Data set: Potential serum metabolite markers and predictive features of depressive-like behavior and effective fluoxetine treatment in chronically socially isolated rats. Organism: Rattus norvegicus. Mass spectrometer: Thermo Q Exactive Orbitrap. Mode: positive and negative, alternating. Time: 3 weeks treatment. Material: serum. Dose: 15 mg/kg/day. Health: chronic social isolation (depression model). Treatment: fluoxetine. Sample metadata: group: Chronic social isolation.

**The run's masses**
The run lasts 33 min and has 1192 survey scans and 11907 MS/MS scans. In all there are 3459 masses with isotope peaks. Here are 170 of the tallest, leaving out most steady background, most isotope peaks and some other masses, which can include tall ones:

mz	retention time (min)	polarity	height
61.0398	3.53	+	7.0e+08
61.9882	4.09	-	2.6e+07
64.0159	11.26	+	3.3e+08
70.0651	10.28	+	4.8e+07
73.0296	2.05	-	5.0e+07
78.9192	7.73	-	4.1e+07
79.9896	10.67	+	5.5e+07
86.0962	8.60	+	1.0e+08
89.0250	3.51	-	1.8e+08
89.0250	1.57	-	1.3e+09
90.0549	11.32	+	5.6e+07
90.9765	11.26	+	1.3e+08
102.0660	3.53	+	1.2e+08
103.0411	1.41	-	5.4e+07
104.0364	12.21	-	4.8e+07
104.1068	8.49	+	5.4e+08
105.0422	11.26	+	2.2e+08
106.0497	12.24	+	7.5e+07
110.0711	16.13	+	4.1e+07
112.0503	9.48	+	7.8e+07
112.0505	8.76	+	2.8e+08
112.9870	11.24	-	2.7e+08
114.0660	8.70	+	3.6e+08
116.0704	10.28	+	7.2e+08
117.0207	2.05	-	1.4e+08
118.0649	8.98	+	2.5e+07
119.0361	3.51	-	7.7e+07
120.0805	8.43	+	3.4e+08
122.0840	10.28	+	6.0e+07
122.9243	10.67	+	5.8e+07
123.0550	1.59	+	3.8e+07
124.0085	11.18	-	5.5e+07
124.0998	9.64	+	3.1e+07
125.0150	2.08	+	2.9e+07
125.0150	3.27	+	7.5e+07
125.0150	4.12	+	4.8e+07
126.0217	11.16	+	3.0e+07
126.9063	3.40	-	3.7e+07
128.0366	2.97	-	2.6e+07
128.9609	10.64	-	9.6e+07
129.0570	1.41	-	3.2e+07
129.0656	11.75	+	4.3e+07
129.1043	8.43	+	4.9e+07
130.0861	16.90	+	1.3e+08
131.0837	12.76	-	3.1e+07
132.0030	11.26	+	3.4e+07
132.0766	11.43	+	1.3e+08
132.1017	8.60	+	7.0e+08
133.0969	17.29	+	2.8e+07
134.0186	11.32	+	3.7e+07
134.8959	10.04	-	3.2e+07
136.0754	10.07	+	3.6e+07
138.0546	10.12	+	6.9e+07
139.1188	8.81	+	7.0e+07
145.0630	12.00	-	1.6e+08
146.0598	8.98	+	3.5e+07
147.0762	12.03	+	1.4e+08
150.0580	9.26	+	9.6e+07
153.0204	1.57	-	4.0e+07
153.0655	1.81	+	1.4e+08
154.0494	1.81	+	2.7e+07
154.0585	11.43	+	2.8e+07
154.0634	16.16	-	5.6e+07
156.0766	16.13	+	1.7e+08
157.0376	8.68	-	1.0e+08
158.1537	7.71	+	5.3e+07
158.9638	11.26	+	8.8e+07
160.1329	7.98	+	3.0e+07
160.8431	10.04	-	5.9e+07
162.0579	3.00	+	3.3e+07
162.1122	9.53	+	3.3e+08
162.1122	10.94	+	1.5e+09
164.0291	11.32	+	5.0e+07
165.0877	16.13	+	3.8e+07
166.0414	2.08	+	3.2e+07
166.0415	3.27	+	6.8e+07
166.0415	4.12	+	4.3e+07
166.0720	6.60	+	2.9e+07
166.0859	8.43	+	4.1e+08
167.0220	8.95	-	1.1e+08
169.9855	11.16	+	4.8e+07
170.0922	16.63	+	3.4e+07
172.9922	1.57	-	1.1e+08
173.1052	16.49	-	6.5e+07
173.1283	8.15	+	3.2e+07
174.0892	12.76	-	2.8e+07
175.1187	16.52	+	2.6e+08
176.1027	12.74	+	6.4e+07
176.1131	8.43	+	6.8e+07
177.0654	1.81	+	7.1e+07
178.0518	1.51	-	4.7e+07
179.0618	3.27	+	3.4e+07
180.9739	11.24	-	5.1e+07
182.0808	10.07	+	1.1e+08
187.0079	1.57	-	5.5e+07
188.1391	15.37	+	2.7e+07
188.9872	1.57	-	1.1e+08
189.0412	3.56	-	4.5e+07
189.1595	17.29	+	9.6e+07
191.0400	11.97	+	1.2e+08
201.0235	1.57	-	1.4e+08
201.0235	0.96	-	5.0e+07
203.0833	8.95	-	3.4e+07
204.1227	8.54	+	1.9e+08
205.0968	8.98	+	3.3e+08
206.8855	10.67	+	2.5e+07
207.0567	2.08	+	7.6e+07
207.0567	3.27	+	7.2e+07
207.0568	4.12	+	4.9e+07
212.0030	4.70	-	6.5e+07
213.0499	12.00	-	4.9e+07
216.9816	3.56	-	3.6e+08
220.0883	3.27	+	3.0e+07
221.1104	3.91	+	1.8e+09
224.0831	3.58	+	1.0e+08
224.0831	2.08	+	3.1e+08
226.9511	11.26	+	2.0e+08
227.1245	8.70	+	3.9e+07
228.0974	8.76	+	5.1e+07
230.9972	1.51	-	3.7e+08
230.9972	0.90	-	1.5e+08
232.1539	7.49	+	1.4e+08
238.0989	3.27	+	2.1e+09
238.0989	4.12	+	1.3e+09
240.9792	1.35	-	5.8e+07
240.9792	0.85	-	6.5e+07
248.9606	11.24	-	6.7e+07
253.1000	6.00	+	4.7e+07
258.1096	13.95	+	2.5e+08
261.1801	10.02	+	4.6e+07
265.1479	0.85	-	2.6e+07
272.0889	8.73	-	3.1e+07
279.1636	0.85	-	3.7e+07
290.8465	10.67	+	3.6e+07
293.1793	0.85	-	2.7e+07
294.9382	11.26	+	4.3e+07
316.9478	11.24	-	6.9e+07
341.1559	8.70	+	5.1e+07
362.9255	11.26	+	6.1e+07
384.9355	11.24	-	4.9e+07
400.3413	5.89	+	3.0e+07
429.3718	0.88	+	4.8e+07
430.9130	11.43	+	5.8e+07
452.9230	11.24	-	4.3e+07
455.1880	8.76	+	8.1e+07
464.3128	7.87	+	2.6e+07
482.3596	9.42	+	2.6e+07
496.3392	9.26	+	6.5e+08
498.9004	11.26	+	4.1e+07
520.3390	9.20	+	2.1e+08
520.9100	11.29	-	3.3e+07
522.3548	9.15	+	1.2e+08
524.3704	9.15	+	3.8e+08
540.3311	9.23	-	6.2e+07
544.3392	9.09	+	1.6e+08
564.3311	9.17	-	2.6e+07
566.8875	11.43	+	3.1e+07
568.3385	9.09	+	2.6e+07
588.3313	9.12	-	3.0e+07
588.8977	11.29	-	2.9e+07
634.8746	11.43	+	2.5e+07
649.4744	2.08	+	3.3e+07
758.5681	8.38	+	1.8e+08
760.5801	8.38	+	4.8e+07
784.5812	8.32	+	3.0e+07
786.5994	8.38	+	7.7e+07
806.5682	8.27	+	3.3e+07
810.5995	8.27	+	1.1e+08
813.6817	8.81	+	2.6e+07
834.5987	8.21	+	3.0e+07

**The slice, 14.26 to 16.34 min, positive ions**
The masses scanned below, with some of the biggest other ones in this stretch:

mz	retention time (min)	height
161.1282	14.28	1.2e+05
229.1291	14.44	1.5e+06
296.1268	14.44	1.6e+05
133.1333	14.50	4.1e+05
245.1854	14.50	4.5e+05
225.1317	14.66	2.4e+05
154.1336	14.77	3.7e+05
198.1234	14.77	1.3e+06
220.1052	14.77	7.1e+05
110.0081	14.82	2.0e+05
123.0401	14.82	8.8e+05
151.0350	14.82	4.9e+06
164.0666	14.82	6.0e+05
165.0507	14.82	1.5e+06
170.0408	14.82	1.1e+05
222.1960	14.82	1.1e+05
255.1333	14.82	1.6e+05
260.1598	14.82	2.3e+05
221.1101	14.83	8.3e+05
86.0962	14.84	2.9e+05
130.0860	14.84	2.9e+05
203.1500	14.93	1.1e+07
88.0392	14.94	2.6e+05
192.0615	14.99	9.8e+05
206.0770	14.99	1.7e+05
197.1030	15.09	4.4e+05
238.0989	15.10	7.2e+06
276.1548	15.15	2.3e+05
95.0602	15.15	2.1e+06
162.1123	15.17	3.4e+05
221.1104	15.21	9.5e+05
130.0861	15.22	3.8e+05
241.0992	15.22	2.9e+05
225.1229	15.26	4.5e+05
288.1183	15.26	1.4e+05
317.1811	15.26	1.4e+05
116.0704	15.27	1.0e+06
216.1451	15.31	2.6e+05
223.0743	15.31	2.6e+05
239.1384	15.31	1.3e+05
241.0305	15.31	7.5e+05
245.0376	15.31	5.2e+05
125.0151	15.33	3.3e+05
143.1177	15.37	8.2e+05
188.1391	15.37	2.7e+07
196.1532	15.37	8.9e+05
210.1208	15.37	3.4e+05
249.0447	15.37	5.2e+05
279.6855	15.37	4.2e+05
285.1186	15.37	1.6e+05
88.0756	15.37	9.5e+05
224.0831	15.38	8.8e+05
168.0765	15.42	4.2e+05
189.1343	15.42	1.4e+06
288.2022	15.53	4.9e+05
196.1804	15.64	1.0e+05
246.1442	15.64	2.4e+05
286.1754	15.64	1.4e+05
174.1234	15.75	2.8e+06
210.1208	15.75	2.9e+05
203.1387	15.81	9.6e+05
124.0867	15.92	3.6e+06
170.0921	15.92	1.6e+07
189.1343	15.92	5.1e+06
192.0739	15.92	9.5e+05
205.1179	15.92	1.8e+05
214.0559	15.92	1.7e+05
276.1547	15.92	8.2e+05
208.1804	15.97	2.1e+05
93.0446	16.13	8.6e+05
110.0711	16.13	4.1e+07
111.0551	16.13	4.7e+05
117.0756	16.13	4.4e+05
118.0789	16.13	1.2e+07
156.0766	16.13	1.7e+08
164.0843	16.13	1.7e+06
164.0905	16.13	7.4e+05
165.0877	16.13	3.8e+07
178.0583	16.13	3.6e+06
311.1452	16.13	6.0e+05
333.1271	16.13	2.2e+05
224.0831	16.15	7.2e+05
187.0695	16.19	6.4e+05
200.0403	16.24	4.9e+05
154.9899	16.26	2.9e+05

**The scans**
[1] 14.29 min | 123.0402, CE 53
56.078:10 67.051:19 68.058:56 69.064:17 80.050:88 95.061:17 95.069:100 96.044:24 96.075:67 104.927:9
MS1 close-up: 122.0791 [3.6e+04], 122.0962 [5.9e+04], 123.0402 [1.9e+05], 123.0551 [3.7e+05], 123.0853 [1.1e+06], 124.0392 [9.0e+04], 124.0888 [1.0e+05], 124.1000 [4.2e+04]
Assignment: No annotation. The spectrum may be mixed.

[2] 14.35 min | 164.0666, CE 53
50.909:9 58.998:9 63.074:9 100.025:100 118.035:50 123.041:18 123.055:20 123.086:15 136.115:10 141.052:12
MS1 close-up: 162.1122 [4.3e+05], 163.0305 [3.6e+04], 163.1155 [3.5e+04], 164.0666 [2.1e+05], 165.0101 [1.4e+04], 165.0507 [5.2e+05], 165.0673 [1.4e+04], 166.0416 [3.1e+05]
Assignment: Probably not a sample metabolite as such: magnesium adduct ion, MgC6H10N3O+.

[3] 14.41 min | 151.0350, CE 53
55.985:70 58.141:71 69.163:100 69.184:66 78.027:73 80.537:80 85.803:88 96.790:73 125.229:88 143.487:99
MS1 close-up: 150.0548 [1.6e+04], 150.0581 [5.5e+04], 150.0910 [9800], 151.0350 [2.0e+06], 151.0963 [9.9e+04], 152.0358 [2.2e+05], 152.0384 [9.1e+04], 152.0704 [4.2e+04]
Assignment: Probably not a sample metabolite as such: magnesium adduct ion, MgC5H7N2O2+. This scan alone may not settle the call.

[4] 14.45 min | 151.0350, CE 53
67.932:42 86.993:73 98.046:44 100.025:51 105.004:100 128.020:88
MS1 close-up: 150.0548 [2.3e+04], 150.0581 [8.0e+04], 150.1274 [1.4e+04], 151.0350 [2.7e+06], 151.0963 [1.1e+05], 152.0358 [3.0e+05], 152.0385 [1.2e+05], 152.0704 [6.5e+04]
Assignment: Probably not a sample metabolite as such: magnesium adduct ion, MgC5H7N2O2+.

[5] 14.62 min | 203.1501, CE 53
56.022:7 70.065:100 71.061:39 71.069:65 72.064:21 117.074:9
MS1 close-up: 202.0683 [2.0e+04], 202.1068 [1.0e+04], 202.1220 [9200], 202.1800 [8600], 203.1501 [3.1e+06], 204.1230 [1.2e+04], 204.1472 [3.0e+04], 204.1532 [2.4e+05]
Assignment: Ion C8H19N4O2+, likely [M+H]+ of C8H18N4O2; structure open. Class: Carboxylic acids and derivatives.
Candidates for C8H18N4O2 [M+H]+, with the chance of each:
- 0.38 Symmetric dimethylarginine, CN=C(NC)NCCCC(N)C(=O)O
- 0.05 C[N+](C)=C(N)NCCCC(N)C(=O)[O-]
- 0.57 something else
Assigned peaks:
- 71.061 = C3H7N2+
- 70.065 = C4H8N+

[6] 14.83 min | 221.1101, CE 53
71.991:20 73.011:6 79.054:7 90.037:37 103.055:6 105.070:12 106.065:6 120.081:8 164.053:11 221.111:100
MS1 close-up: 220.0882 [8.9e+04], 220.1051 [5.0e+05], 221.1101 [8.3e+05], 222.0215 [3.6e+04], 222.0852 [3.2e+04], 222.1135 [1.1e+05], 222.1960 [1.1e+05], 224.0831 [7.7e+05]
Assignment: C12H16N2S, seen as [M+H]+. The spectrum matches Xylazine, C1CCSC(Nc2c(C)cccc2C)=N1 (MSI level 2).
Assigned peaks:
- 221.111 = C12H17N2S+ precursor
- 164.053 = C9H10NS+ (C3H7N lost)
- 120.081 = C8H10N+ (piece *Nc1c(C)cccc1C)
- 106.065 = C7H8N+
- 105.070 = C8H9+ (piece *c1c(C)cccc1C)
- 103.055 = C8H7+
- 90.037 = C3H8NS+
- 73.011 = C3H5S+
- 71.991 = C2H2NS+

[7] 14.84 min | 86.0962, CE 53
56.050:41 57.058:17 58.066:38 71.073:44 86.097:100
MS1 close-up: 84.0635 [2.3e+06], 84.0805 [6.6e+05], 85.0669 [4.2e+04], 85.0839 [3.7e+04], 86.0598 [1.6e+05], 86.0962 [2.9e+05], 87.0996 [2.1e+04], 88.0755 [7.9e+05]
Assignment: Ion formula C5H12N+; adduct and structure open. May be an in-source fragment.
Assigned peaks:
- 86.097 = C5H12N+ precursor
- 58.066 = C3H8N+ (C2H4 lost)
- 56.050 = C3H6N+ (C2H6 lost)

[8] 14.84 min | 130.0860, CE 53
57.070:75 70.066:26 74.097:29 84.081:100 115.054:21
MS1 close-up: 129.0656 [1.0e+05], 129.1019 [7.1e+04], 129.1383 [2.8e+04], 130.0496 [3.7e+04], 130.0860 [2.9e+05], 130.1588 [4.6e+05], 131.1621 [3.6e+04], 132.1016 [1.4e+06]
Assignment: Ion formula C6H12NO2+; adduct and structure open.
Candidates for C6H11NO2 [M+H]+, with the chance of each:
- 0.34 Pipecolic acid, O=C(O)C1CCCCN1
- 0.66 something else
Assigned peaks:
- 84.081 = C5H10N+ (CH2O2 lost)
- 74.097 = C4H12N+ (C2O2 lost)
- 70.066 = C4H8N+ (C2H4O2 lost)
- 57.070 = C4H9+ (C2H3NO2 lost)

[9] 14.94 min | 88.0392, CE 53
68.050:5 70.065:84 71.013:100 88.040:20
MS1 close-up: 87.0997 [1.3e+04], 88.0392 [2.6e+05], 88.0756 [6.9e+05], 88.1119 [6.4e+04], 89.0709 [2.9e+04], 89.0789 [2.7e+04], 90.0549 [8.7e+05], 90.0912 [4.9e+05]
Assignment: Ion formula C3H6NO2+; adduct and structure open.
Assigned peaks:
- 88.040 = C3H6NO2+ precursor
- 71.013 = C3H3O2+ (NH3 lost)

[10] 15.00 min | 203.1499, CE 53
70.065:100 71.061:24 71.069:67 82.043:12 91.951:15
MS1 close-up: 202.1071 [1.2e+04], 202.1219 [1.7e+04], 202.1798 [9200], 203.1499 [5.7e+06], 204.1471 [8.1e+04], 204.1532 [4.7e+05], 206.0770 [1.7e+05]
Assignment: Ion formula C8H19N4O2+; adduct and structure open.
Candidates for C8H18N4O2 [M+H]+, with the chance of each:
- 0.16 Symmetric dimethylarginine, CN=C(NC)NCCCC(N)C(=O)O
- 0.84 something else
Assigned peaks:
- 71.061 = C3H7N2+
- 70.065 = C4H8N+

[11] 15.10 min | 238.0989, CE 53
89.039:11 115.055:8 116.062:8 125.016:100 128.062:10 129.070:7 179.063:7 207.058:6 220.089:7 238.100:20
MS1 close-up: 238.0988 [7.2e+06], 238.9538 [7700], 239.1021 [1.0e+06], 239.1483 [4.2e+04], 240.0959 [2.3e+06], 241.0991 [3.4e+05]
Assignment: C13H16ClNO, seen as [M+H]+. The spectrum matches Ketamine, CNC1(c2ccccc2Cl)CCCCC1=O (MSI level 2).
Assigned peaks:
- 238.100 = C13H17ClNO+ precursor
- 129.070 = C10H9+
- 128.062 = C10H8+•
- 125.016 = C7H6Cl+ chlorobenzyl
- 115.055 = C9H7+
- 89.039 = C7H5+

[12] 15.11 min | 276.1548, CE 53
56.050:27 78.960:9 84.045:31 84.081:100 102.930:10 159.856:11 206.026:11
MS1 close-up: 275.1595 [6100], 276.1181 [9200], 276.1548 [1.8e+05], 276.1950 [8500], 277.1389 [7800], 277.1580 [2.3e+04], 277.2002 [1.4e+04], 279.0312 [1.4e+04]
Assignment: Ion C11H22N3O5+, likely [M+H]+ of C11H21N3O5; structure open.
Candidates for C11H21N3O5 [M+H]+, with the chance of each:
- 0.18 gamma-Glutamyllysine, NCCCCC(NC(=O)CCC(N)C(=O)O)C(=O)O
- 0.10 lysylglutamic acid, NCCCCC(N)C(=O)NC(CCC(=O)O)C(=O)O
- 0.04 H-Glu-Lys-OH, NCCCCC(NC(=O)C(N)CCC(=O)O)C(=O)O
- 0.04 NC(CCCCNC(=O)CCC(N)C(=O)O)C(=O)O
- 0.64 something else
Assigned peaks:
- 84.081 = C5H10N+
- 84.045 = C4H6NO+
- 56.050 = C3H6N+

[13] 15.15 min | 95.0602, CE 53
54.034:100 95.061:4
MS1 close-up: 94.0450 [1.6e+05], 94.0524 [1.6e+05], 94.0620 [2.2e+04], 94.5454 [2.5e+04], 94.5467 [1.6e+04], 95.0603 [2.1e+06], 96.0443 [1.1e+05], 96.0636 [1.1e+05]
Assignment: Ion formula C5H7N2+; adduct and structure open.
Assigned peaks:
- 95.061 = C5H7N2+ precursor
- 54.034 = C3H4N+ (C2H3N lost)

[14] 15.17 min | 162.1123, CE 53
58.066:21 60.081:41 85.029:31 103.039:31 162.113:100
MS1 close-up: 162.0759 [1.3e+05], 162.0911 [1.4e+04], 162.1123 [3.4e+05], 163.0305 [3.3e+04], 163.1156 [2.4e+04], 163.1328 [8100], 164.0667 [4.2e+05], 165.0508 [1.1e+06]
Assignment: Ion formula C7H16NO3+; adduct and structure open.
Assigned peaks:
- 162.113 = C7H16NO3+ precursor
- 103.039 = C4H7O3+ (C3H9N lost)
- 85.029 = C4H5O2+
- 60.081 = C3H10N+
- 58.066 = C3H8N+

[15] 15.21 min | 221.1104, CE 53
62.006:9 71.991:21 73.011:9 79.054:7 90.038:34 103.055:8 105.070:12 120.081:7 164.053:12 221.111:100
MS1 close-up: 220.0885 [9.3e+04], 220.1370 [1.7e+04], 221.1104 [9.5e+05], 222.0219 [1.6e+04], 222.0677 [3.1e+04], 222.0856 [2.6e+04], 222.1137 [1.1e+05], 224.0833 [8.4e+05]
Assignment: [M+H]+, C12H16N2S, Cc1cccc(C)c1NC1=NCCCS1, Xylazine [level 2].
Assigned peaks:
- 221.111 = C12H17N2S+ precursor
- 164.053 = C9H10NS+ (C3H7N lost)
- 120.081 = C8H10N+ (piece *Nc1c(C)cccc1C)
- 105.070 = C8H9+ (piece *c1c(C)cccc1C)
- 103.055 = C8H7+
- 90.038 = C3H8NS+
- 73.011 = C3H5S+
- 71.991 = C2H2NS+
- 62.006 = CH4NS+

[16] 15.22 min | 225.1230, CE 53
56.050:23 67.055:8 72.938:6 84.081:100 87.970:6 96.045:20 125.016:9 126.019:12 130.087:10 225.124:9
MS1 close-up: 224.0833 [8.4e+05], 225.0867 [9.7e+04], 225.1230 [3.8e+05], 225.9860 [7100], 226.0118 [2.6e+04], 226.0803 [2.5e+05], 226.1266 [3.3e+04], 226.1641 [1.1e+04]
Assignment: Ion formula C11H17N2O3+; adduct and structure open. Class: Carboxylic acids and derivatives.
Candidates, with the chance of each:
- 0.22 2-amino-6-(3-hydroxypyridin-1-ium-1-yl)hexanoic acid, NC(CCCC[n+]1cccc(O)c1)C(=O)O as [M]+
- 0.06 NC(CCCCn1ccc(=O)cc1)C(=O)O as [M+H]+ (in silico)
- 0.72 something else
Assigned peaks:
- 225.124 = C11H17N2O3+ precursor
- 130.087 = C6H12NO2+ (C5H5NO lost)
- 126.019 = C5H4NO3+ (C6H13N lost)
- 96.045 = C5H6NO+
- 84.081 = C5H10N+
- 67.055 = C5H7+
- 56.050 = C3H6N+

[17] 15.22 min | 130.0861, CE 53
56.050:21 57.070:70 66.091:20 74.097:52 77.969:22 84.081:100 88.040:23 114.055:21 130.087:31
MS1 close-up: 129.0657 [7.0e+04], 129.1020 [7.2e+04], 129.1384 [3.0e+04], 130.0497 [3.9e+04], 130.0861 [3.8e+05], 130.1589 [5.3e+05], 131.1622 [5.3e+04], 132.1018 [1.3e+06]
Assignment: Ion formula C6H12NO2+; adduct and structure open. May be an in-source fragment.
Assigned peaks:
- 130.087 = C6H12NO2+ precursor
- 114.055 = C5H8NO2+ (CH4 lost)
- 88.040 = C3H6NO2+ (C3H6 lost)
- 84.081 = C5H10N+ (CH2O2 lost)
- 74.097 = C4H12N+ (C2O2 lost)
- 57.070 = C4H9+ (C2H3NO2 lost)
- 56.050 = C3H6N+ (C3H6O2 lost)

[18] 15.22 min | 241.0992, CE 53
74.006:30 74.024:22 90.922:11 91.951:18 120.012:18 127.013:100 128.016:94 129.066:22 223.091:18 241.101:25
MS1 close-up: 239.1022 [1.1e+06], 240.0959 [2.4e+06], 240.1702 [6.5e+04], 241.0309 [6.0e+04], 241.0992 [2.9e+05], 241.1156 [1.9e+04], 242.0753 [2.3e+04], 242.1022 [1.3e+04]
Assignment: Neutral losses: H2O to 223.091.

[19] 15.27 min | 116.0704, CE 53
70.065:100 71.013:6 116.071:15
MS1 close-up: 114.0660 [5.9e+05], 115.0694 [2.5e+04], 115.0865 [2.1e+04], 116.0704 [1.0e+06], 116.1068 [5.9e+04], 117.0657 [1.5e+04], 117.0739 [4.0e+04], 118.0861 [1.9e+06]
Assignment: Ion C5H10NO2+, likely [M+H]+ of C5H9NO2; structure open.
Candidates for C5H9NO2 [M+H]+, with the chance of each:
- 0.41 Proline, O=C(O)C1CCCN1
- 0.59 something else
Assigned peaks:
- 116.071 = C5H10NO2+ precursor
- 71.013 = C3H3O2+ (C2H7N lost)
- 70.065 = C4H8N+ (CH2O2 lost)

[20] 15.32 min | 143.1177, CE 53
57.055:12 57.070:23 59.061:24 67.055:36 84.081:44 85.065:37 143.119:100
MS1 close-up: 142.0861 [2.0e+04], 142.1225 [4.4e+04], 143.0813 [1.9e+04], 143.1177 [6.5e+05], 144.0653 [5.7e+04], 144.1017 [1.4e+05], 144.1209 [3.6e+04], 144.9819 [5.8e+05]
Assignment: Ion formula C7H15N2O+; adduct and structure open.
Assigned peaks:
- 143.119 = C7H15N2O+ precursor
- 85.065 = C5H9O+ (C2H6N2 lost)
- 84.081 = C5H10N+ (C2H5NO lost)
- 67.055 = C5H7+ (C2H8N2O lost)
- 59.061 = C2H7N2+ (C5H8O lost)
- 57.070 = C4H9+ (C3H6N2O lost)

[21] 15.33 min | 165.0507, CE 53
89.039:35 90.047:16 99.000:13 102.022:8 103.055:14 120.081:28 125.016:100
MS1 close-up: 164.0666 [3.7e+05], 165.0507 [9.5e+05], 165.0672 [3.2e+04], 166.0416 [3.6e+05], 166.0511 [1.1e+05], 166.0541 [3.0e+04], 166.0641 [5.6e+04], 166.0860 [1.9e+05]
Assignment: Not annotated.

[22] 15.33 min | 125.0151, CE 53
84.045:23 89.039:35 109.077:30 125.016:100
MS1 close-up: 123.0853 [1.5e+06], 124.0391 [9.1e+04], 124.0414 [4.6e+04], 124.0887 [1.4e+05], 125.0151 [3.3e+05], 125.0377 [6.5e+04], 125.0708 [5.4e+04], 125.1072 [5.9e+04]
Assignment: Best ion formula, uncertain: C7H6Cl+. This scan alone may not settle the call.

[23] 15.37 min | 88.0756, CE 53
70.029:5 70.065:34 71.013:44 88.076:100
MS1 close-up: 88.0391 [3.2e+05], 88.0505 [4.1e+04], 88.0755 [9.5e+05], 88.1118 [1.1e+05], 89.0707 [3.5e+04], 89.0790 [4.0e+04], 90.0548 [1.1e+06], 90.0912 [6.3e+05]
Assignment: Ion C4H10NO+, likely [M+H]+ of C4H9NO; structure open.

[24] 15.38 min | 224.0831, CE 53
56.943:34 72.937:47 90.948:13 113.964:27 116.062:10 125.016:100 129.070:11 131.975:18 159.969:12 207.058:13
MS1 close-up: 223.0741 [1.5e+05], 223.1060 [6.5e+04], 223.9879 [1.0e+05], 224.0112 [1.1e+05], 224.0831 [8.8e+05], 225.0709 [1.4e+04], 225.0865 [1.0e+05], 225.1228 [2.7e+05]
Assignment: Ion formula C12H15ClNO+; adduct and structure open.
Assigned peaks:
- 207.058 = C12H12ClO+ (NH3 lost)
- 129.070 = C10H9+ (C2H6ClNO lost)
- 125.016 = C7H6Cl+ (C5H9NO lost)
- 116.062 = C9H8+•

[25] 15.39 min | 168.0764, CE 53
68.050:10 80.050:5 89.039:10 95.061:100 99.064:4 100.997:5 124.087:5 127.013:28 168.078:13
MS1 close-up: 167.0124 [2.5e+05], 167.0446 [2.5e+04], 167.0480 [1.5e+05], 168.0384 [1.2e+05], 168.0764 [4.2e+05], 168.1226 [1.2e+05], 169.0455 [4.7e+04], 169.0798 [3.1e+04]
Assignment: Spinacine, O=C(O)C1Cc2[nH]cnc2CN1; C7H9N3O2, [M+H]+. No standard was run.
Candidates for C7H9N3O2 [M+H]+, with the chance of each:
- 0.92 Spinacine, O=C(O)C1Cc2[nH]cnc2CN1
- 0.08 something else
Assigned peaks:
- 168.078 = C7H10N3O2+ precursor
- 124.087 = C6H10N3+ (CO2 lost)
- 95.061 = C5H7N2+ (C2H3NO2 lost)
- 80.050 = C5H6N+ (C2H4N2O2 lost)
- 68.050 = C4H6N+

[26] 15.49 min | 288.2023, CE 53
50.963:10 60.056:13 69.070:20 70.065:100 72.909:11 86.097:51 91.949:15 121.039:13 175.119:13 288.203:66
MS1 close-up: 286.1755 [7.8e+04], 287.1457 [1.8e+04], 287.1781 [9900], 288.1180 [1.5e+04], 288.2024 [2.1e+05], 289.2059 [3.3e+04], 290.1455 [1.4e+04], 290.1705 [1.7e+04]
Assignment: Ion C12H26N5O3+, likely [M+H]+ of C12H25N5O3; structure open. Class: Carboxylic acids and derivatives.
Assigned peaks:
- 288.203 = C12H26N5O3+ precursor
- 175.119 = C6H15N4O2+
- 121.039 = C6H5N2O+
- 86.097 = C5H12N+
- 70.065 = C4H8N+
- 69.070 = C5H9+

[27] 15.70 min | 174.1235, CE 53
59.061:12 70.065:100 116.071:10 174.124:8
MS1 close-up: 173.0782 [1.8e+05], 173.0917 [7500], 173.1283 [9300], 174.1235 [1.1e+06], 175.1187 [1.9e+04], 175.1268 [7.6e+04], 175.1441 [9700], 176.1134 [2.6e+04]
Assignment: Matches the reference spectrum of NIO. Formula C7H15N3O2, ion [M+H]+, structure CC(N)=NCCCC(N)C(=O)O.
Assigned peaks:
- 174.124 = C7H16N3O2+ precursor
- 116.071 = C5H10NO2+ (piece *CCCC(N)C(=O)O)
- 70.065 = C4H8N+
- 59.061 = C2H7N2+

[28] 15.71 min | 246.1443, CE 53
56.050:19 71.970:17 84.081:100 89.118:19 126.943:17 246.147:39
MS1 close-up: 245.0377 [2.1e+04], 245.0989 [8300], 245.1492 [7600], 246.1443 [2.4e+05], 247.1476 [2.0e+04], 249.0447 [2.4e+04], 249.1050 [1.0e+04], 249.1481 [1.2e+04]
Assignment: Best ion formula, uncertain: C10H20N3O4+.
Assigned peaks:
- 246.147 = C10H20N3O4+ precursor
- 84.081 = C5H10N+
- 56.050 = C3H6N+

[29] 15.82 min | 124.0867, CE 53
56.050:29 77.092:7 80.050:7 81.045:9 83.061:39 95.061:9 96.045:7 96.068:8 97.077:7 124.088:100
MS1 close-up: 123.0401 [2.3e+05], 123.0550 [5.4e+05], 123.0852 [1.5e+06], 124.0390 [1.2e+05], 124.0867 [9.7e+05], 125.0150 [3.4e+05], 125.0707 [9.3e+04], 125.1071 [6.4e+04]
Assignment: Ion formula C6H10N3+; adduct and structure open. May be an in-source fragment.
Assigned peaks:
- 124.088 = C6H10N3+ precursor
- 97.077 = C5H9N2+ (HCN lost)
- 95.061 = C5H7N2+ (CH3N lost)
- 83.061 = C4H7N2+ (C2H3N lost)
- 81.045 = C4H5N2+ (C2H5N lost)
- 80.050 = C5H6N+ (CH4N2 lost)
- 56.050 = C3H6N+ (C3H4N2 lost)

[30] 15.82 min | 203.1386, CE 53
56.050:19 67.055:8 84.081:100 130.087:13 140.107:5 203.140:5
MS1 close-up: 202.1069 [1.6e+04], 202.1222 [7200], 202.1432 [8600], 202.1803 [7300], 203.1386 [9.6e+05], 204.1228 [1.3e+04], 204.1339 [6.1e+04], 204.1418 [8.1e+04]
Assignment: Ion C9H19N2O3+, likely [M+H]+ of C9H18N2O3; structure open.
Assigned peaks:
- 203.140 = C9H19N2O3+ precursor
- 140.107 = C8H14NO+ (CH5NO2 lost)
- 130.087 = C6H12NO2+ (C3H7NO lost)
- 84.081 = C5H10N+
- 67.055 = C5H7+
- 56.050 = C3H6N+

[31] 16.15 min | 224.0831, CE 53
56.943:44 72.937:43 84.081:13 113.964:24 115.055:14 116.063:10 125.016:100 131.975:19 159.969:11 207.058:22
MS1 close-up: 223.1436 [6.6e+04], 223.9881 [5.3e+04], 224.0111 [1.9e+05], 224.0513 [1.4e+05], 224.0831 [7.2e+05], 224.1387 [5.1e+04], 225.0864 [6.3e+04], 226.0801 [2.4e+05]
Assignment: Likely Norketamine, NC1(c2ccccc2Cl)CCCCC1=O (C12H14ClNO, [M+H]+).
Candidates for C12H14ClNO [M+H]+, with the chance of each:
- 0.80 Norketamine, NC1(c2ccccc2Cl)CCCCC1=O
- 0.20 something else
Assigned peaks:
- 207.058 = C12H12ClO+ (NH3 lost)
- 125.016 = C7H6Cl+ chlorobenzyl
- 116.063 = C9H8+•
- 115.055 = C9H7+
- 84.081 = C5H10N+

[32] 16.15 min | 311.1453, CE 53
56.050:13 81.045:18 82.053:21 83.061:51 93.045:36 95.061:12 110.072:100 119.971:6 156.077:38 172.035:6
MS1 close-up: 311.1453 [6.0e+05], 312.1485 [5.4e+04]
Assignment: Ion formula C12H19N6O4+; adduct and structure open.
Assigned peaks:
- 156.077 = C6H10N3O2+
- 110.072 = C5H8N3+
- 95.061 = C5H7N2+
- 93.045 = C5H5N2+
- 83.061 = C4H7N2+
- 81.045 = C4H5N2+
- 56.050 = C3H6N+

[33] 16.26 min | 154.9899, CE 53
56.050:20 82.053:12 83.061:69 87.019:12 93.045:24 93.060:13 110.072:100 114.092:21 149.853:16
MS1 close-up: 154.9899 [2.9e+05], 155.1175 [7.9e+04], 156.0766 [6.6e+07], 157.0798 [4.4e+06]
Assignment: Unassigned.

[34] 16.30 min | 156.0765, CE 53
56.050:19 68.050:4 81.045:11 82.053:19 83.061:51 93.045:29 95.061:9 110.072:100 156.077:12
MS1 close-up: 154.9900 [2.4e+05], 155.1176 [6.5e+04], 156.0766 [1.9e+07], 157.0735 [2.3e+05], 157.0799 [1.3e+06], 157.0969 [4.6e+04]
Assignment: [M+H]+, C6H9N3O2, C(=O)(O)C(N)Cc1cnc[nH]1, histidine [level 2].
Assigned peaks:
- 156.077 = C6H10N3O2+ precursor
- 110.072 = C5H8N3+ histidine immonium
- 95.061 = C5H7N2+ (CH3NO2 lost)
- 93.045 = C5H5N2+ (CH5NO2 lost)
- 83.061 = C4H7N2+ (piece *Cc1cnc[nH]1)
- 81.045 = C4H5N2+ (piece *Cc1cnc[nH]1)
- 68.050 = C4H6N+ (C2H4N2O2 lost)
- 56.050 = C3H6N+

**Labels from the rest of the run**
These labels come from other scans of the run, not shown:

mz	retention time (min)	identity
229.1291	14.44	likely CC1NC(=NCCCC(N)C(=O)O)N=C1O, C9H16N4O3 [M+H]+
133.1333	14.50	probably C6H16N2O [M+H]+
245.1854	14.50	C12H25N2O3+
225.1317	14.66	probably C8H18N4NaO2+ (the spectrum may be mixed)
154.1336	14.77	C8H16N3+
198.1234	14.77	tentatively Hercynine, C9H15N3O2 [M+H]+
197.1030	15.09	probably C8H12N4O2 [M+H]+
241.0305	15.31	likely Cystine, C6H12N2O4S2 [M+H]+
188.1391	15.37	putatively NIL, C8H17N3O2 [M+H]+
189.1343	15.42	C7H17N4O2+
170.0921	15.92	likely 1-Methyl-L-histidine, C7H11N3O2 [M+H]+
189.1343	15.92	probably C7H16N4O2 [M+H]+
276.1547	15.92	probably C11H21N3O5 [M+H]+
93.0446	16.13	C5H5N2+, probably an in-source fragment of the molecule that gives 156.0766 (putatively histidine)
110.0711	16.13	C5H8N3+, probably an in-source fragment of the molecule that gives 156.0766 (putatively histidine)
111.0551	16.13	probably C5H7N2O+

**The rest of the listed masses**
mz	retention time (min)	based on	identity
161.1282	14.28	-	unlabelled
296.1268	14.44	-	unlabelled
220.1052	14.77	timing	probably [M+Na]+ of the molecule that gives 198.1234 (tentatively Hercynine)
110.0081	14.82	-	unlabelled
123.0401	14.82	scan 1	unlabelled
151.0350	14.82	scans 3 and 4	probably a magnesium adduct ion
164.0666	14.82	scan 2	probably a magnesium adduct ion
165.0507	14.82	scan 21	unlabelled
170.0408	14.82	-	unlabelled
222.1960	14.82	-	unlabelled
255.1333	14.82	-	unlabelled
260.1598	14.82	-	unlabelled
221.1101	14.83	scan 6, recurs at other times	putatively Xylazine, C12H16N2S [M+H]+ (perhaps background, or a peak's tail)
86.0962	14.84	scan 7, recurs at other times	C5H12N+ (perhaps background, or a peak's tail)
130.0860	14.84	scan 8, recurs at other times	C6H12NO2+ (perhaps background, or a peak's tail)
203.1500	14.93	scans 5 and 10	probably C8H18N4O2 [M+H]+
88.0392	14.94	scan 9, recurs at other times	C3H6NO2+ (perhaps background, or a peak's tail)
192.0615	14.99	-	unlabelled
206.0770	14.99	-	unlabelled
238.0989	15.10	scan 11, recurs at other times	putatively Ketamine, C13H16ClNO [M+H]+ (perhaps background, or a peak's tail)
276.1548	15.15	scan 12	probably C11H21N3O5 [M+H]+
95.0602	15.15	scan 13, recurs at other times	C5H7N2+ (perhaps background, or a peak's tail)
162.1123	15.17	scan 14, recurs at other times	C7H16NO3+ (perhaps background, or a peak's tail)
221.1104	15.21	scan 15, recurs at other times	putatively Xylazine, C12H16N2S [M+H]+ (perhaps background, or a peak's tail)
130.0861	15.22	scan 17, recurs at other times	C6H12NO2+ (perhaps background, or a peak's tail)
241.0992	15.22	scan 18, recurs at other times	unlabelled (perhaps background, or a peak's tail)
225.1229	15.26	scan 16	C11H17N2O3+
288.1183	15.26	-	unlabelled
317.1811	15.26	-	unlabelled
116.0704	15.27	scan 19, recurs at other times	probably C5H9NO2 [M+H]+ (perhaps background, or a peak's tail)
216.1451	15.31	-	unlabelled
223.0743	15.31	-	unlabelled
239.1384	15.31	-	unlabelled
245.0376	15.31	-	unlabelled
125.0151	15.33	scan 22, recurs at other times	tentatively C7H6Cl+ (perhaps background, or a peak's tail)
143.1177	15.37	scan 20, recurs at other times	C7H15N2O+ (perhaps background, or a peak's tail)
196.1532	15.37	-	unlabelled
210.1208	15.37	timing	probably [M+Na]+ of the molecule that gives 188.1391 (putatively NIL)
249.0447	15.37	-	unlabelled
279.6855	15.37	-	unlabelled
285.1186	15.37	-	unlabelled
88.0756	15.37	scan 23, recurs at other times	probably C4H9NO [M+H]+ (perhaps background, or a peak's tail)
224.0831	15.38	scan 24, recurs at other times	C12H15ClNO+ (perhaps background, or a peak's tail)
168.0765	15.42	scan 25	Spinacine, C7H9N3O2 [M+H]+
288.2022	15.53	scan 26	probably C12H25N5O3 [M+H]+
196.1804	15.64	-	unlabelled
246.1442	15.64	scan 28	tentatively C10H20N3O4+
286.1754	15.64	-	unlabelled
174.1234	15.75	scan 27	putatively NIO, C7H15N3O2 [M+H]+
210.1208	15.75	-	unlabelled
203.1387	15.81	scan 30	probably C9H18N2O3 [M+H]+
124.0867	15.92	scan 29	C6H10N3+
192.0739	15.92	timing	probably [M+Na]+ of the molecule that gives 170.0921 (likely 1-Methyl-L-histidine)
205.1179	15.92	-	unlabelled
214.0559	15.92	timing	probably [M+2Na-H]+ of the molecule that gives 170.0921 (likely 1-Methyl-L-histidine)
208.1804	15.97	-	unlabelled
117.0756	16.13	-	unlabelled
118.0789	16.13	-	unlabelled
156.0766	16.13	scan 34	putatively histidine, C6H9N3O2 [M+H]+
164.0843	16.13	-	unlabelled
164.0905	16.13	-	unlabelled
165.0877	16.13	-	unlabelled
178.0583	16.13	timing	probably [M+Na]+ of the molecule that gives 156.0766 (putatively histidine)
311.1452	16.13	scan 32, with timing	probably [2M+H]+ of the molecule that gives 156.0766 (putatively histidine)
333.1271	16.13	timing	probably [2M+Na]+ of the molecule that gives 156.0766 (putatively histidine)
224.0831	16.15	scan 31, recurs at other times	likely Norketamine, C12H14ClNO [M+H]+ (perhaps background, or a peak's tail)
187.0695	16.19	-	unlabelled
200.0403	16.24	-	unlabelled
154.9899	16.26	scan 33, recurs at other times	unlabelled (perhaps background, or a peak's tail)

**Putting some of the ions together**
- At 14.77 min, 2 masses probably come from one molecule, tentatively Hercynine (C9H15N3O2): 198.1234 [M+H]+ and 220.1052 [M+Na]+.
- At 15.37 min, 2 masses probably come from one molecule, putatively NIL (C8H17N3O2): 188.1391 [M+H]+ and 210.1208 [M+Na]+.
- At 15.92 min, 3 masses probably come from one molecule, likely 1-Methyl-L-histidine (C7H11N3O2): 170.0921 [M+H]+, 192.0739 [M+Na]+ and 214.0559 [M+2Na-H]+.
- At 16.13 min, 6 masses probably come from one molecule, putatively histidine (C6H9N3O2): 156.0766 [M+H]+, 178.0583 [M+Na]+, 311.1452 [2M+H]+, 333.1271 [2M+Na]+, 93.0446 fragment and 110.0711 fragment.